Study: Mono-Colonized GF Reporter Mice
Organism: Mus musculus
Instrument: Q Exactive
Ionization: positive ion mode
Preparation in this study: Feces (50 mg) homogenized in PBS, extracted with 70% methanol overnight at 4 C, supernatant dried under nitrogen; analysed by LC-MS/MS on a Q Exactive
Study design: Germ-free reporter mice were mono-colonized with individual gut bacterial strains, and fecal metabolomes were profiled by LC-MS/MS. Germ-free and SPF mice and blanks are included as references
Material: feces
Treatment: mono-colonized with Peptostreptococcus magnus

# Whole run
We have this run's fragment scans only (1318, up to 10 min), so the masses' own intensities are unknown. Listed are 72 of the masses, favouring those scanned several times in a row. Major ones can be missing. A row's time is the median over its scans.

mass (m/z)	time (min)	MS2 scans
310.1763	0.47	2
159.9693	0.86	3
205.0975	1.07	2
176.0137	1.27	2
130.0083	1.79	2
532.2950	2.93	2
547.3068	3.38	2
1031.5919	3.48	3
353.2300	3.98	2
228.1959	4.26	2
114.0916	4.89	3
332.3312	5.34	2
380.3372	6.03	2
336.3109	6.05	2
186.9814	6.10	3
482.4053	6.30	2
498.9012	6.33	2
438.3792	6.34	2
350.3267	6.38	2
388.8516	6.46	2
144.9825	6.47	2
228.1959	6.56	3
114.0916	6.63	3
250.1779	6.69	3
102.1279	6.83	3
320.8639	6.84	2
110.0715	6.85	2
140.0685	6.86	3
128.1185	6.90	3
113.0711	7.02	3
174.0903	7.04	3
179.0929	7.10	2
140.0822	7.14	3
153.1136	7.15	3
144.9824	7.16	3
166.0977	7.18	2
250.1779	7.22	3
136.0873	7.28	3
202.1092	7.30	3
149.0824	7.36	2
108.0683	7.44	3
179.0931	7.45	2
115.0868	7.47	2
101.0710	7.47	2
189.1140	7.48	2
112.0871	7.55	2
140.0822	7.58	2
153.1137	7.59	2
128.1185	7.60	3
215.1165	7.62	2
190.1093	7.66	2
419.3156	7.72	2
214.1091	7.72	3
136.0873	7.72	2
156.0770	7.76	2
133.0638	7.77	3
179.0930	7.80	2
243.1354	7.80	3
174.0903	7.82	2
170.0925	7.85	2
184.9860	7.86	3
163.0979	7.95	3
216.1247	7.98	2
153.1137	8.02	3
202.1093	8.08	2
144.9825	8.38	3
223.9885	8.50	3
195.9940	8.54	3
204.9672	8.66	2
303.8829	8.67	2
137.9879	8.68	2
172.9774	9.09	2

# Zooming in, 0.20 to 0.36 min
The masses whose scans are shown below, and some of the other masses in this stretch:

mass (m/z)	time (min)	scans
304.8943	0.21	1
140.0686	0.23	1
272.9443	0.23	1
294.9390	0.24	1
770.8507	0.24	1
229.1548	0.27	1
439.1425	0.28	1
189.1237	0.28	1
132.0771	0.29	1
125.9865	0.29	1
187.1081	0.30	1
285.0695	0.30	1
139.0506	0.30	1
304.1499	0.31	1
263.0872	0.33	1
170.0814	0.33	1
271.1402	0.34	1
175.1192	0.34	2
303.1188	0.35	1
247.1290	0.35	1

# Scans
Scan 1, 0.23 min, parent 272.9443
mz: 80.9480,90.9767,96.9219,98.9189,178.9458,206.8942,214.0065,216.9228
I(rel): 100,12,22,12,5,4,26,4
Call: Likely inorganic or metal-containing ion.

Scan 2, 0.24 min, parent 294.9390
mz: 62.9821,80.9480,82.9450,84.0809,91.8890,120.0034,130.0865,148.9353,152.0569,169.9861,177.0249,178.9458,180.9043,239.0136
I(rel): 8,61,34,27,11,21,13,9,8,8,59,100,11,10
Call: Likely salt cluster ion. This scan alone may not settle the call.

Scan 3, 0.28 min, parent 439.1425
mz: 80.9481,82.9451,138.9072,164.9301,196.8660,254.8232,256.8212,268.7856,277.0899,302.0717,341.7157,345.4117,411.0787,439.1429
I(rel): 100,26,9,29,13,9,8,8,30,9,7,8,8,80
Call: C15H28NaO13+; most likely C15H28O13 as [M+Na]+. No structure assigned. Much of the strong signal is not assigned to this ion.

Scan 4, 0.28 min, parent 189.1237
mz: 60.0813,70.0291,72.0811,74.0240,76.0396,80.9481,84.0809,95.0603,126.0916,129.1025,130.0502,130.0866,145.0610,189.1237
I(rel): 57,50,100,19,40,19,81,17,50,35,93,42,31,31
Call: C8H17N2O3+; most likely C8H16N2O3 as [M+H]+. No structure assigned. Class: Carboxylic acids and derivatives.
Fragment ions: 189.1237 = C8H17N2O3+ precursor; 145.0610 = C5H9N2O3+ (loss of C3H8); 130.0866 = C6H12NO2+ (loss of C2H5NO); 130.0502 = C5H8NO3+ (loss of C3H9N); 129.1025 = C6H13N2O+ (loss of C2H4O2); 126.0916 = C7H12NO+ (loss of CH5NO2); 95.0603 = C5H7N2+; 84.0809 = C5H10N+; 76.0396 = C2H6NO2+; 74.0240 = C2H4NO2+; 72.0811 = C4H10N+; 70.0291 = C3H4NO+; 60.0813 = C3H10N+

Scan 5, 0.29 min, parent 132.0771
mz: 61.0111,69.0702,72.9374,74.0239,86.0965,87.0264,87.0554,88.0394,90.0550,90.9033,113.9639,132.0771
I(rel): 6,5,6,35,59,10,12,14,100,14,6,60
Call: [M+H]+ of C4H9N3O2; best candidate, uncertain: Creatine, CN(CC(=O)O)C(=N)N. Class: Carboxylic acids and derivatives.
Structure candidates for C4H9N3O2 [M+H]+, most likely first: Creatine, CN(CC(=O)O)C(=N)N 0.59; 2-carbamimidamidopropanoic acid, CC(NC(=N)N)C(=O)O 0.08; something else 0.33
Fragment ions: 132.0771 = C4H10N3O2+ precursor; 90.0550 = C3H8NO2+ (loss of CH2N2); 88.0394 = C3H6NO2+ (loss of CH4N2); 87.0554 = C3H7N2O+ (loss of CH3NO); 74.0239 = C2H4NO2+ (loss of C2H6N2)

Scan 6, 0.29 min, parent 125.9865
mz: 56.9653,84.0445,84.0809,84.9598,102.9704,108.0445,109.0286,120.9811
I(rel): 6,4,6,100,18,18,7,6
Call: Likely calcium adduct ion: CaC3H4NO2+.

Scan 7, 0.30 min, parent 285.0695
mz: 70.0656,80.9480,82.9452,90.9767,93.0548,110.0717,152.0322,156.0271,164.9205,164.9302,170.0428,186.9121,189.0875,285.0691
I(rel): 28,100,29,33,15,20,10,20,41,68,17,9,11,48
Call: C9H14N2NaO7+; most likely C9H14N2O7 as [M+Na]+. No structure assigned. Much of the strong signal is not assigned to this ion.

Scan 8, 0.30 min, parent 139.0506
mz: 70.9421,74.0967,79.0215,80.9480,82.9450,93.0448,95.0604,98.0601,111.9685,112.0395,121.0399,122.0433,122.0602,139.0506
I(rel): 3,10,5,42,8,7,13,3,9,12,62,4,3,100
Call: [M+H]+ of C6H6N2O2; best candidate, uncertain: Urocanic acid, O=C(O)C=Cc1cnc[nH]1.
Structure candidates for C6H6N2O2 [M+H]+, most likely first: Urocanic acid, O=C(O)C=Cc1cnc[nH]1 0.64; 2-methanimidoyl-1H-pyrrole-3-carboxylic acid, N=Cc1[nH]ccc1C(=O)O 0.04; 2-(1H-pyrimidin-6-ylidene)acetic acid, O=C(O)C=C1C=CN=CN1 0.04; something else 0.28
Fragment ions: 139.0506 = C6H7N2O2+ precursor; 121.0399 = C6H5N2O+ (loss of H2O); 112.0395 = C5H6NO2+ (loss of HCN); 95.0604 = C5H7N2+ (loss of CO2); 93.0448 = C5H5N2+ (loss of CH2O2)

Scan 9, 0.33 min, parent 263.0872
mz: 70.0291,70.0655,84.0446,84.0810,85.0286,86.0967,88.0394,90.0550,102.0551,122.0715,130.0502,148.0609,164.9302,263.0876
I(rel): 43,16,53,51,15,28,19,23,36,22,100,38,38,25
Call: Appears at about the same time as scan 7, and together they fit one molecule, C9H14N2O7, as [M+Na]+ there and [M+H]+ here. [M+H]+ of C9H14N2O7; a weak lead is Asp-Glu, NC(CC(=O)O)C(=O)NC(CCC(=O)O)C(=O)O or something close to it.
Fragment ions: 263.0876 = C9H15N2O7+ precursor; 148.0609 = C5H10NO4+; 130.0502 = C5H8NO3+; 102.0551 = C4H8NO2+; 90.0550 = C3H8NO2+; 88.0394 = C3H6NO2+; 86.0967 = C5H12N+; 85.0286 = C4H5O2+; 84.0810 = C5H10N+; 84.0446 = C4H6NO+; 70.0655 = C4H8N+; 70.0291 = C3H4NO+

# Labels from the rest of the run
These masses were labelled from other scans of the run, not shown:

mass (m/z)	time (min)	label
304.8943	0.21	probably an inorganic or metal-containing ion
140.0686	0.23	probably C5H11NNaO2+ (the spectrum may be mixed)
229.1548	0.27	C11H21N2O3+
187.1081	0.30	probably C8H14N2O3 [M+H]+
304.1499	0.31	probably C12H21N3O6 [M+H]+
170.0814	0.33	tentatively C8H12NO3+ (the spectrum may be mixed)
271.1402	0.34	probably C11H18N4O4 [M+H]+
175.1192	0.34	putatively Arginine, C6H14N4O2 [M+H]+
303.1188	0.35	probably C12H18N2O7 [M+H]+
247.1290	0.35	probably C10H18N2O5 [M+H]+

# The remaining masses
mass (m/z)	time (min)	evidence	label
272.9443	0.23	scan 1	probably an inorganic or metal-containing ion
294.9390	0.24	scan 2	probably a salt cluster ion
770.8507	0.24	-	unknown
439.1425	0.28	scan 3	probably C15H28O13 [M+Na]+ (the spectrum may be mixed)
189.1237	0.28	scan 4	probably C8H16N2O3 [M+H]+
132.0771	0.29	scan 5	tentatively Creatine, C4H9N3O2 [M+H]+
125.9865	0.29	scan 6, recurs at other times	probably a calcium adduct ion (perhaps background, or a peak's tail)
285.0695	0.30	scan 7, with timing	probably [M+Na]+ of the molecule that gives 263.0872 (tentatively Asp-Glu or an isomer)
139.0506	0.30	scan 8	tentatively Urocanic acid, C6H6N2O2 [M+H]+
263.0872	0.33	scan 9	tentatively Asp-Glu or an isomer, C9H14N2O7 [M+H]+

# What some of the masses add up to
- At 0.33 min, 2 masses probably come from one molecule, tentatively Asp-Glu or an isomer (C9H14N2O7): 263.0872 [M+H]+ and 285.0695 [M+Na]+.